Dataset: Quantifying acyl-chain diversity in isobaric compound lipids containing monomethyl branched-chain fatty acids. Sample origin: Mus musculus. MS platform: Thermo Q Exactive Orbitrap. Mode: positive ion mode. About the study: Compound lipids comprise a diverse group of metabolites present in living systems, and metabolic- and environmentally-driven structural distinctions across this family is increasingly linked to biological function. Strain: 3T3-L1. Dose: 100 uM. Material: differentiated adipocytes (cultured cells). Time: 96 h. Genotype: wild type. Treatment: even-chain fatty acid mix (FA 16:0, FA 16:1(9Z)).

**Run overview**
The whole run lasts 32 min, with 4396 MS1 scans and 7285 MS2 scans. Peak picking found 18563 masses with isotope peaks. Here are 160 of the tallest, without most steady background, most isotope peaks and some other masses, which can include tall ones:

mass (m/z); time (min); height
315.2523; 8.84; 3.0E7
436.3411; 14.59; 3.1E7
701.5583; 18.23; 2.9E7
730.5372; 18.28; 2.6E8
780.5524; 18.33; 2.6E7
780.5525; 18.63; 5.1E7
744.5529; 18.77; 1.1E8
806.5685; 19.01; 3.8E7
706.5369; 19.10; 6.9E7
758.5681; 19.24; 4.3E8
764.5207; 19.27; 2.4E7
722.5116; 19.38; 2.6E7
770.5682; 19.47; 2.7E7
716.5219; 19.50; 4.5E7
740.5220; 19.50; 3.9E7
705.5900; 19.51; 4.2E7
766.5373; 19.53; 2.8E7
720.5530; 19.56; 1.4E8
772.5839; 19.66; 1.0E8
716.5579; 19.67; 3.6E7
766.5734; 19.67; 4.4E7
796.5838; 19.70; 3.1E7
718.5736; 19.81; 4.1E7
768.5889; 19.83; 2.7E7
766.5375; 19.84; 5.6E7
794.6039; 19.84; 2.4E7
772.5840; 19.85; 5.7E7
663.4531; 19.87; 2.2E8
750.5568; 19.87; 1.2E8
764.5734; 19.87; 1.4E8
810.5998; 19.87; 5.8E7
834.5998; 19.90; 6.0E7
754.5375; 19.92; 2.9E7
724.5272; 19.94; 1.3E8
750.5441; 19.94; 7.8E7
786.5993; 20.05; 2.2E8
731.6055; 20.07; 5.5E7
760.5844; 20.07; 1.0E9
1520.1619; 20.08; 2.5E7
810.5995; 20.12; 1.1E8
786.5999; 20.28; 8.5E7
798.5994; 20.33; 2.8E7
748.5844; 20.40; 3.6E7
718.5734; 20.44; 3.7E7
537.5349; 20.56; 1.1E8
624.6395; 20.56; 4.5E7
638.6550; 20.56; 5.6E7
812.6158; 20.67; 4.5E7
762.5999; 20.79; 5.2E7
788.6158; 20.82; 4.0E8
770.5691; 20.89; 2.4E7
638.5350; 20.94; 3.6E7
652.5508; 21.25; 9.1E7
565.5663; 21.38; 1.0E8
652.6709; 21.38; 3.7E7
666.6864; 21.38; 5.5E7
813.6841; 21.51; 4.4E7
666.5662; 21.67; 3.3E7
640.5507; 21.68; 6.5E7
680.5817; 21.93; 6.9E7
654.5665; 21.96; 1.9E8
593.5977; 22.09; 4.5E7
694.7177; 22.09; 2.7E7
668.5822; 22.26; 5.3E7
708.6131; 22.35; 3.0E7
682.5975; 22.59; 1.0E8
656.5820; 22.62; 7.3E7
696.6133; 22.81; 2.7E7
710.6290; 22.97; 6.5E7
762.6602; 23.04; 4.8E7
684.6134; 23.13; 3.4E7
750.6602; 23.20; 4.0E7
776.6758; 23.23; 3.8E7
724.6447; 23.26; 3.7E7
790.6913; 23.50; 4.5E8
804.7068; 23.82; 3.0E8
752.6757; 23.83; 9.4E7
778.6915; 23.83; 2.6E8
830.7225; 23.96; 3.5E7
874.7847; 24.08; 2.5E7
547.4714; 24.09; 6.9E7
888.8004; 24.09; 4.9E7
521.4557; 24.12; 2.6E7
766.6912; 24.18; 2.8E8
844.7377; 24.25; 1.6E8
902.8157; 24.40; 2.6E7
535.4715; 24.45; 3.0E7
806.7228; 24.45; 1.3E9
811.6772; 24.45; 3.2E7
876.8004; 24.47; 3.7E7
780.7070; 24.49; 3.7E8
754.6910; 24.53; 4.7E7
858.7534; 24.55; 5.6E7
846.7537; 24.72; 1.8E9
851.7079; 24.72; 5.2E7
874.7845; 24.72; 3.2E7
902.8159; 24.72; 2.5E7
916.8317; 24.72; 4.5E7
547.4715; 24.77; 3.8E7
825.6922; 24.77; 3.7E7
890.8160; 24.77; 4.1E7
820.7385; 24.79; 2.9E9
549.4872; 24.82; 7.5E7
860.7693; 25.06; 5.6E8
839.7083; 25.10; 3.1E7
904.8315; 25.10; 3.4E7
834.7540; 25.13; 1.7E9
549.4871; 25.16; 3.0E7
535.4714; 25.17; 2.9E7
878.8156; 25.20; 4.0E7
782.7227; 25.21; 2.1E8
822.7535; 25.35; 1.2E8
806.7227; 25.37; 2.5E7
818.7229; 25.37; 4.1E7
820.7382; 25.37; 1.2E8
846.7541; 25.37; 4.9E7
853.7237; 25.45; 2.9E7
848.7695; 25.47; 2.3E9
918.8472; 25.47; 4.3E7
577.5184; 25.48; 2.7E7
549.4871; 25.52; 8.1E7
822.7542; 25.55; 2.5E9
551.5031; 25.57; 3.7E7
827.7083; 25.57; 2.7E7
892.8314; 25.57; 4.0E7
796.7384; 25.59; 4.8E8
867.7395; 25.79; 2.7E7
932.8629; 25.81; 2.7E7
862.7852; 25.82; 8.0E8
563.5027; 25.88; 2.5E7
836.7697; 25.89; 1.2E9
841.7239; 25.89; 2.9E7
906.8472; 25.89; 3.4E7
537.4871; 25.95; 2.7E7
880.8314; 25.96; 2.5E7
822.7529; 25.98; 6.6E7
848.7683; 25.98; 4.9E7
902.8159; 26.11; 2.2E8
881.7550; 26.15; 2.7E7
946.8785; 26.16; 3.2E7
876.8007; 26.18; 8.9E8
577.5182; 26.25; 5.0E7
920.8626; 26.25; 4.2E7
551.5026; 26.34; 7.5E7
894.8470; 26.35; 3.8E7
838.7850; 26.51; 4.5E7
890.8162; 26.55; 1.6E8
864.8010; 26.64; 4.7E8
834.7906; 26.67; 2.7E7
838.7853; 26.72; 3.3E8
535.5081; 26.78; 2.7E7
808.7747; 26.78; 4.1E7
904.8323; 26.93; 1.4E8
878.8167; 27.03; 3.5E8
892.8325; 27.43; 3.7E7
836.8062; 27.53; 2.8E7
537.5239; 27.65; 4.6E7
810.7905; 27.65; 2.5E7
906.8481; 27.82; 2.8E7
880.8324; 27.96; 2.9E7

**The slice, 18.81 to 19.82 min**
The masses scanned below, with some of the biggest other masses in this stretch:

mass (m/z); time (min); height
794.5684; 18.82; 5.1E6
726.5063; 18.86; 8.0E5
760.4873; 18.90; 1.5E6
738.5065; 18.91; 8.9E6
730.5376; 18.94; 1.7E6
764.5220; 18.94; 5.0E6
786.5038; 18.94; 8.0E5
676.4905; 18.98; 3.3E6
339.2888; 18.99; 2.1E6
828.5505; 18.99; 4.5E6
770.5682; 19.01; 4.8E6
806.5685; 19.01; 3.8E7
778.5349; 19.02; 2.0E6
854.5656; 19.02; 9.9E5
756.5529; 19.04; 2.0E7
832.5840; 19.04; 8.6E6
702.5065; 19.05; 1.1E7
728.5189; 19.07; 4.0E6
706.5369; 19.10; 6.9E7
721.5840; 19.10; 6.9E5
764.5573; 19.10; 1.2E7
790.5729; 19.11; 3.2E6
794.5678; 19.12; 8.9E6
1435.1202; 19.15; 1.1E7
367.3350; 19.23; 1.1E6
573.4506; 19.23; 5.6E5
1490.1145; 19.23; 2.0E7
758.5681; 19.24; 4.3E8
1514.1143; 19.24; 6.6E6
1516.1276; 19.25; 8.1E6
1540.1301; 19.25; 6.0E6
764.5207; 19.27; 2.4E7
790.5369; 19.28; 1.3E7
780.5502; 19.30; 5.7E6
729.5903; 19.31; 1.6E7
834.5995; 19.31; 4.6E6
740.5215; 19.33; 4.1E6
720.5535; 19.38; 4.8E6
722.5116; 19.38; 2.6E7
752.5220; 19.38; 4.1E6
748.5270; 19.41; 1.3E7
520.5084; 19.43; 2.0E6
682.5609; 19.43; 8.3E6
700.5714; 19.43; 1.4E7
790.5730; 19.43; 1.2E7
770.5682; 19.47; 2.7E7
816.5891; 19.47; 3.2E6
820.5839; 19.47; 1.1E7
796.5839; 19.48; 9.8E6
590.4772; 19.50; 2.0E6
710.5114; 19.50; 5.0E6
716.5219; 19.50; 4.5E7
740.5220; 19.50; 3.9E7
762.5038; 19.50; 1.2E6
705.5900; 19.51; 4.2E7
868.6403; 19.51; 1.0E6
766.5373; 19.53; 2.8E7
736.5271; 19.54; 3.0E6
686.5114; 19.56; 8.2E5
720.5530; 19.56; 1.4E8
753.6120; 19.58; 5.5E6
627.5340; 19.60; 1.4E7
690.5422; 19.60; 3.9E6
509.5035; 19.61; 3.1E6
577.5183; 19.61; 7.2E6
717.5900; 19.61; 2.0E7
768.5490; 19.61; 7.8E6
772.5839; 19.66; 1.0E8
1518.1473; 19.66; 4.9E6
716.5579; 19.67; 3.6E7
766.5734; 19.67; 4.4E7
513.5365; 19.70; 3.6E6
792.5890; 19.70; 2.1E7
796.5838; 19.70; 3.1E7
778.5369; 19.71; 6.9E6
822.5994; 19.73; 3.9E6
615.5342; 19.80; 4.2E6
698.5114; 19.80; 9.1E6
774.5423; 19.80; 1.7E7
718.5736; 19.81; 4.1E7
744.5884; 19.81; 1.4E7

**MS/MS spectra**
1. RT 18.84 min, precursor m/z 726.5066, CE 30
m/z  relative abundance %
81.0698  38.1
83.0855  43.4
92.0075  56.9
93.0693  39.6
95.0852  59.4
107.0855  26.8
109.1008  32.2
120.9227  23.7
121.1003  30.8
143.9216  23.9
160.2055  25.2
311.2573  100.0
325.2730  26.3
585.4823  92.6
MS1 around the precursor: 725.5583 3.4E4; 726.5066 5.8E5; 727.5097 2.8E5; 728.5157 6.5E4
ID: C40H73NO8P+; most likely C40H72NO8P as [M+H]+. No structure assigned. Confidence 0.96. Class: Glycerophospholipids.
Peak formulas, by exact mass:
325.2730: C20H37O3+
311.2573: C19H35O3+
121.1003: C9H13+
109.1008: C8H13+
107.0855: C8H11+
95.0852: C7H11+
93.0693: C7H9+
83.0855: C6H11+
81.0698: C6H9+

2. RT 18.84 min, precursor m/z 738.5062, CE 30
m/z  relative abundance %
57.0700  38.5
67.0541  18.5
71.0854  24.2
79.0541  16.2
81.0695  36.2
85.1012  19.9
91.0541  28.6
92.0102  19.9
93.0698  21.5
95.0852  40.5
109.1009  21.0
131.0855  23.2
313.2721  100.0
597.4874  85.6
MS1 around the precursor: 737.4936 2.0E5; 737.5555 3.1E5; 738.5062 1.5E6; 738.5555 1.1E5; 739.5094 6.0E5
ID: The ion is C41H73NO8P+. Confidence 1.00. Class: Glycerophospholipids.
Peak formulas, by exact mass:
597.4874: C39H65O4+
313.2721: C19H37O3+
131.0855: C10H11+
109.1009: C8H13+
95.0852: C7H11+
93.0698: C7H9+
91.0541: C7H7+
85.1012: C6H13+
81.0695: C6H9+
79.0541: C6H7+
71.0854: C5H11+
67.0541: C5H7+
57.0700: C4H9+

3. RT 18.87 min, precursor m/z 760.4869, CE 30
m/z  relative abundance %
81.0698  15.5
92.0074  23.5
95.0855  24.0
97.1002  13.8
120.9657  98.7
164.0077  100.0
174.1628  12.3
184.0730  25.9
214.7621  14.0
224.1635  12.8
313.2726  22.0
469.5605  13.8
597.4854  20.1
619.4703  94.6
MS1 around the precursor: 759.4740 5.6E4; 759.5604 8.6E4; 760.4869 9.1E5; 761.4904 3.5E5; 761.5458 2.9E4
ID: The ion is C41H72NNaO8P+. Confidence 0.96. Class: Glycerophospholipids.
Peak formulas, by exact mass:
313.2726: C19H37O3+
224.1635: C13H22NO2+
164.0077: C2H8NNaO4P+
97.1002: C7H13+
95.0855: C7H11+
81.0698: C6H9+

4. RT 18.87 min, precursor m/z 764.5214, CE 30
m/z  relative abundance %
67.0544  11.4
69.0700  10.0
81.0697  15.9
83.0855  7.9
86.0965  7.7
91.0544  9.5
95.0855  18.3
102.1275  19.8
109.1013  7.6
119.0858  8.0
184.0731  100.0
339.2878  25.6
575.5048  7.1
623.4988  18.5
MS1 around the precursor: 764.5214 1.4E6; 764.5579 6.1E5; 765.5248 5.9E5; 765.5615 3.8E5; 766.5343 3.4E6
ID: The ion is C43H75NO8P+. Confidence 1.00. Class: Glycerophospholipids.
Peak formulas, by exact mass:
339.2878: C21H39O3+
184.0731: C5H15NO4P+
119.0858: C9H11+
109.1013: C8H13+
102.1275: C6H16N+
95.0855: C7H11+
91.0544: C7H7+
86.0965: C5H12N+
83.0855: C6H11+
81.0697: C6H9+
69.0700: C5H9+
67.0544: C5H7+

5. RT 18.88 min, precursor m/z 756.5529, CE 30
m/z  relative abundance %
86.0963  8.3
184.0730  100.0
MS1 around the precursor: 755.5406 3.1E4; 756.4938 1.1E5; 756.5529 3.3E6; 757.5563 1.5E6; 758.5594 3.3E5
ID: Level 3: PC 34:3 | C42H78NO8P | [M+H]+.
Peak formulas, by exact mass:
184.0730: C5H15NO4P+
86.0963: C5H12N+

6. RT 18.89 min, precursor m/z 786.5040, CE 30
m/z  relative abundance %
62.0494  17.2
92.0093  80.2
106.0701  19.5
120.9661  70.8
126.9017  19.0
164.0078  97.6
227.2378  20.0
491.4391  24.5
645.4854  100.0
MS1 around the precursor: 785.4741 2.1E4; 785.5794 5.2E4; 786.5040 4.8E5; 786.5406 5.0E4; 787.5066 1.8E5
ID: [M+Na]+ of PE 38:6, C43H74NO8P. This ion alone may not settle the call. Confidence 0.91.
Peak formulas, by exact mass:
164.0078: C2H8NNaO4P+

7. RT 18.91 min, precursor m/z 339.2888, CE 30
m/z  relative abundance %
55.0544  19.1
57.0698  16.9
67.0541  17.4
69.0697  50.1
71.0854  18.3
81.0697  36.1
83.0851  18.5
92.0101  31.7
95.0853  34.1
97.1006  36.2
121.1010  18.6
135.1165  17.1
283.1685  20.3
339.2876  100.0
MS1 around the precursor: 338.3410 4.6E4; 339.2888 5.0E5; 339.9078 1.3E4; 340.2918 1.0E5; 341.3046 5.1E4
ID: The ion is C21H39O3+. Confidence 1.00. Class: Glycerolipids.
Peak formulas, by exact mass:
339.2876: precursor
135.1165: C10H15+
121.1010: C9H13+
97.1006: C7H13+
95.0853: C7H11+
83.0851: C6H11+
81.0697: C6H9+
71.0854: C5H11+
69.0697: C5H9+
67.0541: C5H7+
57.0698: C4H9+
55.0544: C4H7+

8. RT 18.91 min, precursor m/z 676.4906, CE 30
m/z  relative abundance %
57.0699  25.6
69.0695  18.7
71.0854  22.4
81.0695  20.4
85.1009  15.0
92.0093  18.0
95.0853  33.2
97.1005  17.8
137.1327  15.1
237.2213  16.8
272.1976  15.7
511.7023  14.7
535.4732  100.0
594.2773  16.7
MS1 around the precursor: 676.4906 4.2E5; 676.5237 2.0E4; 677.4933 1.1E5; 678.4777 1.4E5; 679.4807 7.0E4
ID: [M+H]+ of PE 31:1, C36H70NO8P (rule-based lipid annotation).
Peak formulas, by exact mass:
237.2213: C16H29O+
137.1327: C10H17+
97.1005: C7H13+
95.0853: C7H11+
85.1009: C6H13+
81.0695: C6H9+
71.0854: C5H11+
69.0695: C5H9+
57.0699: C4H9+

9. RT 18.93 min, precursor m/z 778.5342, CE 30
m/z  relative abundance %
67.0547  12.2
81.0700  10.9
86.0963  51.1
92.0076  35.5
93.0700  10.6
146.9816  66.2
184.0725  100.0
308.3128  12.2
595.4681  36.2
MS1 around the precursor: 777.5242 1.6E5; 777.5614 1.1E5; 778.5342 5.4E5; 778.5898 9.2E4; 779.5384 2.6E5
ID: Comes out with scan 5, and together they fit one molecule, C42H78NO8P, as [M+H]+ there and [M+Na]+ here. So this ion is probably C42H78NNaO8P+.
Peak formulas, by exact mass:
146.9816: C2H5NaO4P+
93.0700: C7H9+
86.0963: C5H12N+
81.0700: C6H9+
67.0547: C5H7+

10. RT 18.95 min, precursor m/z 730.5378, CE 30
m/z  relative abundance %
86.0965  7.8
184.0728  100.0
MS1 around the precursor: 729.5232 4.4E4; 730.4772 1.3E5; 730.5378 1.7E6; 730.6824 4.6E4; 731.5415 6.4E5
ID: Level 3: PC 32:2 | C40H76NO8P | [M+H]+.
Peak formulas, by exact mass:
184.0728: C5H15NO4P+
86.0965: C5H12N+

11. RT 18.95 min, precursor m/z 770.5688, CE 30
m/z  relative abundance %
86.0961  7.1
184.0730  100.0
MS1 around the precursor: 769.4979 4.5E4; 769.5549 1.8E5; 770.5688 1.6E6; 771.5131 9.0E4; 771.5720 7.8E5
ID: The ion is C43H81NO8P+. Confidence 0.99. Class: Glycerophospholipids.
Peak formulas, by exact mass:
184.0730: C5H15NO4P+
86.0961: C5H12N+

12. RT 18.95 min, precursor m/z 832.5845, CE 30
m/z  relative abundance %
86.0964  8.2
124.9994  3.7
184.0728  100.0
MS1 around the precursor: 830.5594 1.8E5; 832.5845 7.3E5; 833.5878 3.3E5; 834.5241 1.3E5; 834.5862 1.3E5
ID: phosphatidylcholine; PC 40:7; C48H82NO8P; [M+H]+.
Peak formulas, by exact mass:
184.0728: C5H15NO4P+
86.0964: C5H12N+

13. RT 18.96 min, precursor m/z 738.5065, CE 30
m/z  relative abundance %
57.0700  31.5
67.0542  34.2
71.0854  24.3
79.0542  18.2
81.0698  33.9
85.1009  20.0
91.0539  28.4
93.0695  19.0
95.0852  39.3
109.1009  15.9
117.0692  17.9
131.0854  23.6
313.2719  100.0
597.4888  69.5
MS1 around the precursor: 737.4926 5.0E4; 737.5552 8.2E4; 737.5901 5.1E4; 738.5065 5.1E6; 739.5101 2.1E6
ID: phosphatidylethanolamine; PE 36:5; C41H72NO8P; [M+H]+.
Peak formulas, by exact mass:
313.2719: C19H37O3+
131.0854: C10H11+
117.0692: C9H9+
109.1009: C8H13+
95.0852: C7H11+
93.0695: C7H9+
91.0539: C7H7+
85.1009: C6H13+
81.0698: C6H9+
79.0542: C6H7+
71.0854: C5H11+
67.0542: C5H7+
57.0700: C4H9+

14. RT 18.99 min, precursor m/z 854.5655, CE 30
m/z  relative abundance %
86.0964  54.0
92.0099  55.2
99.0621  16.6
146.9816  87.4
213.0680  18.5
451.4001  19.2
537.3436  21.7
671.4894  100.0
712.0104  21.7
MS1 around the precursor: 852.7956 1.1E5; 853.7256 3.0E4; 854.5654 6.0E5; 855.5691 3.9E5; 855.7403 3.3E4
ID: Elutes with scan 12, and together they fit one molecule, C48H82NO8P, as [M+H]+ there and [M+Na]+ here. Probably PC 40:7, C48H82NO8P, as [M+Na]+. This ion alone may not settle the call. Confidence 0.89.
Peak formulas, by exact mass:
146.9816: C2H5NaO4P+
92.0099: C3H3NNaO+
86.0964: C5H12N+

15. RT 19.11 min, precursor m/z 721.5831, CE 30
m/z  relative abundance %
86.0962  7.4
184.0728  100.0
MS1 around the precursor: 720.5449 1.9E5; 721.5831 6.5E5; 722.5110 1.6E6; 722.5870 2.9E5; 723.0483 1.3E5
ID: Small ions: 86.0962 C5H12N+. Ranked ion formulas (unconfirmed): C39H82N2O7P+, score 0.38.

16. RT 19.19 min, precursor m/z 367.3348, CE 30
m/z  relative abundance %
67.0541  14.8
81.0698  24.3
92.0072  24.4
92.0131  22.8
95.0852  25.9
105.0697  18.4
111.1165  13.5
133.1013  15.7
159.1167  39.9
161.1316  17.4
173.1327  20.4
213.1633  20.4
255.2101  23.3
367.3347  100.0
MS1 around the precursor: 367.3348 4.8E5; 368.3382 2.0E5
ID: [M+H-2H2O]+ of C27H46O2; a weak lead is 22R-hydroxycholesterol (LMST01010086), CC(C)CCC(O)C(C)C1CCC2C3CC=C4CC(O)CCC4(C)C3CCC12C or something close to it. Confidence 0.60.
Structure candidates for C27H46O2 [M+H-2H2O]+, most likely first:
22R-hydroxycholesterol (LMST01010086), CC(C)CCC(O)C(C)C1CCC2C3CC=C4CC(O)CCC4(C)C3CCC12C: 0.39
cholest-5-ene-3beta,24-diol, CC(C)C(O)CCC(C)C1CCC2C3CC=C4CC(O)CCC4(C)C3CCC12C: 0.06
25-Hydroxycholesterol, CC(CCCC(C)(C)O)C1CCC2C3CC=C4CC(O)CCC4(C)C3CCC12C: 0.06
none of these: 0.49
Peak formulas, by exact mass:
367.3347: precursor
255.2101: C19H27+
213.1633: C16H21+
173.1327: C13H17+
161.1316: C12H17+
159.1167: C12H15+
133.1013: C10H13+
111.1165: C8H15+
105.0697: C8H9+
95.0852: C7H11+
81.0698: C6H9+
67.0541: C5H7+

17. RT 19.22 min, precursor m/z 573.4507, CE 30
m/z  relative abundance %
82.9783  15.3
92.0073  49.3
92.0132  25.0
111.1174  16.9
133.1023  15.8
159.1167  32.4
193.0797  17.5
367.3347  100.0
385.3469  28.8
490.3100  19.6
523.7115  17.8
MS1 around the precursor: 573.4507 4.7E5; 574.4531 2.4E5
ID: Best ion formula, uncertain: C36H61O5+.

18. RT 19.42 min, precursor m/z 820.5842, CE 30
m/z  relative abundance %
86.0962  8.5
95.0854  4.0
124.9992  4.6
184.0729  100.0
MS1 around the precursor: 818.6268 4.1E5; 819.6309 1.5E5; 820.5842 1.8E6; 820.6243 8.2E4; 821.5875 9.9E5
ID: Best ion formula, uncertain: C47H83NO8P+. Confidence 0.77.
Peak formulas, by exact mass:
184.0729: C5H15NO4P+
124.9992: C2H6O4P+
86.0962: C5H12N+

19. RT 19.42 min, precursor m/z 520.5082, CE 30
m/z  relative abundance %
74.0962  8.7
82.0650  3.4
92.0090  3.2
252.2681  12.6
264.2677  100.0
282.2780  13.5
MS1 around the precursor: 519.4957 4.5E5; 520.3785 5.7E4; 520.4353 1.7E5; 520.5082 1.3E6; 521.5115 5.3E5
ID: The fragments point to ceramide: Cer 18:1;O2/16:0, C34H67NO3, [M+H-H2O]+.
Peak formulas, by exact mass:
282.2780: C18H36NO+
264.2677: C18H34N+
252.2681: C17H34N+
74.0962: C4H12N+

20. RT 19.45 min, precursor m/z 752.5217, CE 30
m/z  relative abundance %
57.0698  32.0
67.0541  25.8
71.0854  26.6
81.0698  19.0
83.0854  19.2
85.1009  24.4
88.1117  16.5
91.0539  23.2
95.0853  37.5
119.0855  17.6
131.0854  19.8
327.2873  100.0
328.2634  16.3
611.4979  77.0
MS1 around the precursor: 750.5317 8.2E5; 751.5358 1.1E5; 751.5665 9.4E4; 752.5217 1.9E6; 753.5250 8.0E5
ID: Best ion formula, uncertain: C42H75NO8P+. Confidence 0.89.
Peak formulas, by exact mass:
328.2634: C22H34NO+
131.0854: C10H11+
119.0855: C9H11+
95.0853: C7H11+
91.0539: C7H7+
88.1117: C5H14N+
85.1009: C6H13+
83.0854: C6H11+
81.0698: C6H9+
71.0854: C5H11+
67.0541: C5H7+
57.0698: C4H9+

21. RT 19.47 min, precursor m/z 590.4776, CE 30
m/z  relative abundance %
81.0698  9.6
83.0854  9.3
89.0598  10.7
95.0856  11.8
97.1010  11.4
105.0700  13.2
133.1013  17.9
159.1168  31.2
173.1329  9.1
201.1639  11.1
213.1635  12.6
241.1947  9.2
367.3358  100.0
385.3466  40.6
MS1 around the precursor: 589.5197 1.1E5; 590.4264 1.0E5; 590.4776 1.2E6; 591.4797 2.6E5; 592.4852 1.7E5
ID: Ranked ion formulas (unconfirmed): C36H64NO5+, score 0.89. The first would be C36H60O5 as [M+NH4]+. Assuming C36H64NO5+: assigned ions: 385.3466 C27H45O+, 367.3358 C27H43+, 241.1947 C18H25+, 213.1635 C16H21+, 201.1639 C15H21+, 173.1329 C13H17+, 159.1168 C12H15+, 133.1013 C10H13+, 105.0700 C8H9+, 97.1010 C7H13+, 95.0856 C7H11+, 83.0854 C6H11+, 81.0698 C6H9+.

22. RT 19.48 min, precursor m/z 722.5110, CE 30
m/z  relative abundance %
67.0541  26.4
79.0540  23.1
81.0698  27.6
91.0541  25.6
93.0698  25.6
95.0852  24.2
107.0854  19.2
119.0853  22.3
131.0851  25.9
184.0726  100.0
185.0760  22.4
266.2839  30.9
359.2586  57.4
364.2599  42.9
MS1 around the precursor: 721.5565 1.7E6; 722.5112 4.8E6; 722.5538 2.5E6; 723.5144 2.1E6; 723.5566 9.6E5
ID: The ion is C41H73NO7P+. Confidence 1.00. Class: Glycerophospholipids.
Peak formulas, by exact mass:
364.2599: C18H39NO4P+
266.2839: C18H36N+
184.0726: C5H15NO4P+
131.0851: C10H11+
119.0853: C9H11+
107.0854: C8H11+
95.0852: C7H11+
93.0698: C7H9+
91.0541: C7H7+
81.0698: C6H9+
79.0540: C6H7+
67.0541: C5H7+

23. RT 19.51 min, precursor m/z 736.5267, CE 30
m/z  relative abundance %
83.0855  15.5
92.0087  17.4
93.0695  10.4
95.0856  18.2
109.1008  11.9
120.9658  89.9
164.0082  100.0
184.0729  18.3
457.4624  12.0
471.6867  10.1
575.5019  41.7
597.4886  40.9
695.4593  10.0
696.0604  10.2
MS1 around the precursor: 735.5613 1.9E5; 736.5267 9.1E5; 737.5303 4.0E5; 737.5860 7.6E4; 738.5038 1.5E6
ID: Best ion formula, uncertain: C42H75NO7P+.

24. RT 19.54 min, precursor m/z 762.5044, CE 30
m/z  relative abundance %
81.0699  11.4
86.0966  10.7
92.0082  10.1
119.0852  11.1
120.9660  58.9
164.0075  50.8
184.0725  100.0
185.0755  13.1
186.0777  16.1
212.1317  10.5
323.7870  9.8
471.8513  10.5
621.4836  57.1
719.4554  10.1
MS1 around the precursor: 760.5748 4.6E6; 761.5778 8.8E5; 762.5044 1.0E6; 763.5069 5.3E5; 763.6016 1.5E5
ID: Best ion formula, uncertain: C41H74NNaO8P+. Confidence 0.74. Class: Glycerophospholipids.
Peak formulas, by exact mass:
621.4836: C39H66NaO4+
164.0075: C2H8NNaO4P+
119.0852: C9H11+
86.0966: C5H12N+
81.0699: C6H9+

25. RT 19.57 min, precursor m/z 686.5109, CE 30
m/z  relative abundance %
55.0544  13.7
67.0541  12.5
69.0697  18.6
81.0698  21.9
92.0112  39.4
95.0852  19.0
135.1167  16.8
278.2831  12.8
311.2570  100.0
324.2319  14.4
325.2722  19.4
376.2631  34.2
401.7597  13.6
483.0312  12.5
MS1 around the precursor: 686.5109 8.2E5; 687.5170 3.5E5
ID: The ion is C38H73NO7P+. Confidence 1.00. Class: Glycerophospholipids.
Peak formulas, by exact mass:
376.2631: C26H34NO+
325.2722: C20H37O3+
324.2319: C22H30NO+
311.2570: C19H35O3+
278.2831: C19H36N+
135.1167: C10H15+
95.0852: C7H11+
81.0698: C6H9+
69.0697: C5H9+
67.0541: C5H7+
55.0544: C4H7+

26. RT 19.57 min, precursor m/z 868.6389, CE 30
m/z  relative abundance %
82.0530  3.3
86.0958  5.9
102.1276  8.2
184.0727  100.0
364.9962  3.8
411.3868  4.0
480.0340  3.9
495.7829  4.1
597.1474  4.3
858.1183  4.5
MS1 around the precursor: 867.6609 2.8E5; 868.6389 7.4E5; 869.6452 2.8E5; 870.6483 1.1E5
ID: Small ions: 102.1276 C6H16N+, 86.0958 C5H12N+.

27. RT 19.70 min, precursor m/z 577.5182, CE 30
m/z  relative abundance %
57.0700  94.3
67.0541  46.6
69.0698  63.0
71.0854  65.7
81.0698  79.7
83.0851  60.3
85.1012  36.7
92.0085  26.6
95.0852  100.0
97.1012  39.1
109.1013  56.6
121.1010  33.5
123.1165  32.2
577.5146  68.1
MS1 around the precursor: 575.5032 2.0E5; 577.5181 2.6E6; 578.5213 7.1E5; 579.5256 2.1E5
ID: The ion is C37H69O4+. Confidence 1.00. Class: Glycerolipids.
Peak formulas, by exact mass:
577.5146: precursor
123.1165: C9H15+
121.1010: C9H13+
109.1013: C8H13+
97.1012: C7H13+
95.0852: C7H11+
85.1012: C6H13+
83.0851: C6H11+
81.0698: C6H9+
71.0854: C5H11+
69.0698: C5H9+
67.0541: C5H7+
57.0700: C4H9+

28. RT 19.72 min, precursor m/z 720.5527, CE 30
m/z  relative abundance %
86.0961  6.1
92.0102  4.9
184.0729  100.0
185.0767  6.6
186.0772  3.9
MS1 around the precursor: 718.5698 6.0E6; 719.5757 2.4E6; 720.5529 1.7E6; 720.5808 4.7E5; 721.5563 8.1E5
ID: phosphatidylcholine; PC 31:0; C39H78NO8P; [M+H]+.
Peak formulas, by exact mass:
184.0729: C5H15NO4P+
86.0961: C5H12N+

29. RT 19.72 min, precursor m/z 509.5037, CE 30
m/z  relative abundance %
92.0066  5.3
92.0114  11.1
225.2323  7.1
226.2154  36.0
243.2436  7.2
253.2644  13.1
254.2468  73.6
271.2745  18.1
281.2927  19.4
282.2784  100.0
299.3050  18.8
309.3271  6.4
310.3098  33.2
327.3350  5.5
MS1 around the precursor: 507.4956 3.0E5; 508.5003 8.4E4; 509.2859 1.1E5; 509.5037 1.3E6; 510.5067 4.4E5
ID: C32H65N2O2+; most likely C32H64N2O2 as [M+H]+. No structure assigned. Confidence 0.93. Class: Fatty Acyls.
Structure candidates for C32H64N2O2 [M+H]+, most likely first:
N-[2-(tetradecanoylamino)ethyl]hexadecanamide, CCCCCCCCCCCCCCCC(=O)NCCNC(=O)CCCCCCCCCCCCC: 0.50
none of these: 0.50
Peak formulas, by exact mass:
327.3350: C20H43N2O+
310.3098: C20H40NO+
299.3050: C18H39N2O+
282.2784: C18H36NO+
271.2745: C16H35N2O+
254.2468: C16H32NO+
226.2154: C14H28NO+
225.2323: C14H29N2+

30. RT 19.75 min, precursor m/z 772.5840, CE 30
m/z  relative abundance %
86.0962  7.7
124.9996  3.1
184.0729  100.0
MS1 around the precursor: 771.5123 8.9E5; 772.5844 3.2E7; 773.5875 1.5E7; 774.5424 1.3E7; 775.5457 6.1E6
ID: C43H83NO8P+; most likely C43H82NO8P as [M+H]+. No structure assigned. Confidence 0.99. Class: Glycerophospholipids.
Peak formulas, by exact mass:
184.0729: C5H15NO4P+
86.0962: C5H12N+

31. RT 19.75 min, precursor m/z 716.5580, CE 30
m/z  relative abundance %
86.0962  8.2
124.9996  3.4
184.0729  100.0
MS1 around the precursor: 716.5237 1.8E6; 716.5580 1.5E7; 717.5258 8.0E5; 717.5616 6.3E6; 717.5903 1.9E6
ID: Level 3: PC O-32:2 | C40H78NO7P | [M+H]+.
Peak formulas, by exact mass:
184.0729: C5H15NO4P+
86.0962: C5H12N+

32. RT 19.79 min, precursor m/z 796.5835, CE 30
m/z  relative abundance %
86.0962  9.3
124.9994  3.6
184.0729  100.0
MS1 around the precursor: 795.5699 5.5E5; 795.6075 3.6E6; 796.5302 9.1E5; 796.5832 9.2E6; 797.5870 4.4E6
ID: The ion is C45H83NO8P+. Confidence 0.95.
Peak formulas, by exact mass:
184.0729: C5H15NO4P+
86.0962: C5H12N+

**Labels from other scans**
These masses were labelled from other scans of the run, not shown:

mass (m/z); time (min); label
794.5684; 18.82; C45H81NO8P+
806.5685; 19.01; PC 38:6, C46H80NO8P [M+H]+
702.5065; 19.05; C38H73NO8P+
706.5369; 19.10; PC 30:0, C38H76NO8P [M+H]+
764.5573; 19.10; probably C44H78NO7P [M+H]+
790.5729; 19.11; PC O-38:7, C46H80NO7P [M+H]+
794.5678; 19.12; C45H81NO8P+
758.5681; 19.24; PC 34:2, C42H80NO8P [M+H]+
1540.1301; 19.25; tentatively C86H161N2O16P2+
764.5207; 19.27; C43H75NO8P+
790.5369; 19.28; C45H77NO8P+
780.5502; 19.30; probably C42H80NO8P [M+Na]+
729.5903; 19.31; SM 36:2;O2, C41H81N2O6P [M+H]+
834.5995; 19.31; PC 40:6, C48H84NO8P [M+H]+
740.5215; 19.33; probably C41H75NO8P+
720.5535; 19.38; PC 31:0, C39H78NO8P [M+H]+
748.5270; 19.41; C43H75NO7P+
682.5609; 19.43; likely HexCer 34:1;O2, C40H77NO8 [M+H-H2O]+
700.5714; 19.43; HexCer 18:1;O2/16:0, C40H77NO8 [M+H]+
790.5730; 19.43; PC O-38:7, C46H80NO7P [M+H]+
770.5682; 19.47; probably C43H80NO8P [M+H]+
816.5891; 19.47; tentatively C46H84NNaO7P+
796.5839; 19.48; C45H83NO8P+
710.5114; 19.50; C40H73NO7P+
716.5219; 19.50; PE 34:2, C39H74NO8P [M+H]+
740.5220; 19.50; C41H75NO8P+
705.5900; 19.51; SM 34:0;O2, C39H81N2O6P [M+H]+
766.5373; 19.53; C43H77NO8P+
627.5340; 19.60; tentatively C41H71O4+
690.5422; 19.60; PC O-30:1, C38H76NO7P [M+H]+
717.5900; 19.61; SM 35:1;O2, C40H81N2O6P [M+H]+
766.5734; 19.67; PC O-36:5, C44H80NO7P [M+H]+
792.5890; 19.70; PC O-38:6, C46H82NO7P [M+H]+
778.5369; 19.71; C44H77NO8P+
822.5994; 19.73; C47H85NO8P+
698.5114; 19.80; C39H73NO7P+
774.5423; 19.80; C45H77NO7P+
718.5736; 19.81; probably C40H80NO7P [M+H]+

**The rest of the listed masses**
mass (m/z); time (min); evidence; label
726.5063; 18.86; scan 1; probably C40H72NO8P [M+H]+
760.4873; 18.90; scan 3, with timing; probably [M+Na]+ of the molecule that gives 738.5065 (PE 36:5)
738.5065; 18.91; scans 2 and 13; PE 36:5, C41H72NO8P [M+H]+
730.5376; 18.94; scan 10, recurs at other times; PC 32:2, C40H76NO8P [M+H]+ (perhaps background, or a peak's tail)
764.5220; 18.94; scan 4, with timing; probably [M+H]+ of the molecule that gives 786.5038 (likely PE 38:6)
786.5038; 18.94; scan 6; likely PE 38:6, C43H74NO8P [M+Na]+
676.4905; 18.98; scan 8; PE 31:1, C36H70NO8P [M+H]+
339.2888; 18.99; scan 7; C21H39O3+
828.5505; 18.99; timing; probably [M+Na]+ of the molecule that gives 806.5685 (PC 38:6)
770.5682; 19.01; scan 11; C43H81NO8P+
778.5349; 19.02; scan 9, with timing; probably [M+Na]+ of the molecule that gives 756.5529 (PC 34:3)
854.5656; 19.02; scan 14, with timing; probably [M+Na]+ of the molecule that gives 832.5840 (PC 40:7)
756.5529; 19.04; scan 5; PC 34:3, C42H78NO8P [M+H]+
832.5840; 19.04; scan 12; PC 40:7, C48H82NO8P [M+H]+
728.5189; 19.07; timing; probably [M+Na]+ of the molecule that gives 706.5369 (PC 30:0)
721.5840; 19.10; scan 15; unlabelled
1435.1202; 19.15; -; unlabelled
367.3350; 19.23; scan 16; tentatively 22R-hydroxycholesterol (LMST01010086) or an isomer, C27H46O2 [M+H-2H2O]+
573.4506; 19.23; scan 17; tentatively C36H61O5+
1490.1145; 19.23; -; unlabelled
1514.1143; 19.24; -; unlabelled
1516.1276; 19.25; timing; probably [2M+H]+ of the molecule that gives 758.5681 (PC 34:2)
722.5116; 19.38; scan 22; C41H73NO7P+
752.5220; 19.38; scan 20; tentatively C42H75NO8P+
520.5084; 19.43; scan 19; Cer 18:1;O2/16:0, C34H67NO3 [M+H-H2O]+
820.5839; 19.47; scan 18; tentatively C47H83NO8P+
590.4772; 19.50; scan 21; unlabelled
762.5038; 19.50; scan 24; tentatively C41H74NNaO8P+
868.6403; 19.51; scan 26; unlabelled
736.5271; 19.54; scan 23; tentatively C42H75NO7P+
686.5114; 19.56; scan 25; C38H73NO7P+
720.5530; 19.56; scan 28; PC 31:0, C39H78NO8P [M+H]+
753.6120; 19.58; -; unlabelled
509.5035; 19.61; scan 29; probably C32H64N2O2 [M+H]+
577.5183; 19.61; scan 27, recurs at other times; C37H69O4+ (perhaps background, or a peak's tail)
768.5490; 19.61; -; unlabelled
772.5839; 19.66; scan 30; probably C43H82NO8P [M+H]+
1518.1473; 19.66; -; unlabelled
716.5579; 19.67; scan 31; PC O-32:2, C40H78NO7P [M+H]+
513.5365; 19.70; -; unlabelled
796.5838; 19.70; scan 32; C45H83NO8P+
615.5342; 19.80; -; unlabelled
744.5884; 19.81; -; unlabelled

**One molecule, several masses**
- At 18.91 min, 2 masses probably come from one molecule, PE 36:5 (C41H72NO8P): 738.5065 [M+H]+ and 760.4873 [M+Na]+.
- At 18.94 min, 2 masses probably come from one molecule, likely PE 38:6 (C43H74NO8P): 786.5038 [M+Na]+ and 764.5220 [M+H]+.
- At 19.01 min, 2 masses probably come from one molecule, PC 38:6 (C46H80NO8P): 806.5685 [M+H]+ and 828.5505 [M+Na]+.
- At 19.04 min, 2 masses probably come from one molecule, PC 34:3 (C42H78NO8P): 756.5529 [M+H]+ and 778.5349 [M+Na]+.
- At 19.04 min, 2 masses probably come from one molecule, PC 40:7 (C48H82NO8P): 832.5840 [M+H]+ and 854.5656 [M+Na]+.
- At 19.10 min, 2 masses probably come from one molecule, PC 30:0 (C38H76NO8P): 706.5369 [M+H]+ and 728.5189 [M+Na]+.
- At 19.24 min, 2 masses probably come from one molecule, PC 34:2 (C42H80NO8P): 758.5681 [M+H]+ and 1516.1276 [2M+H]+.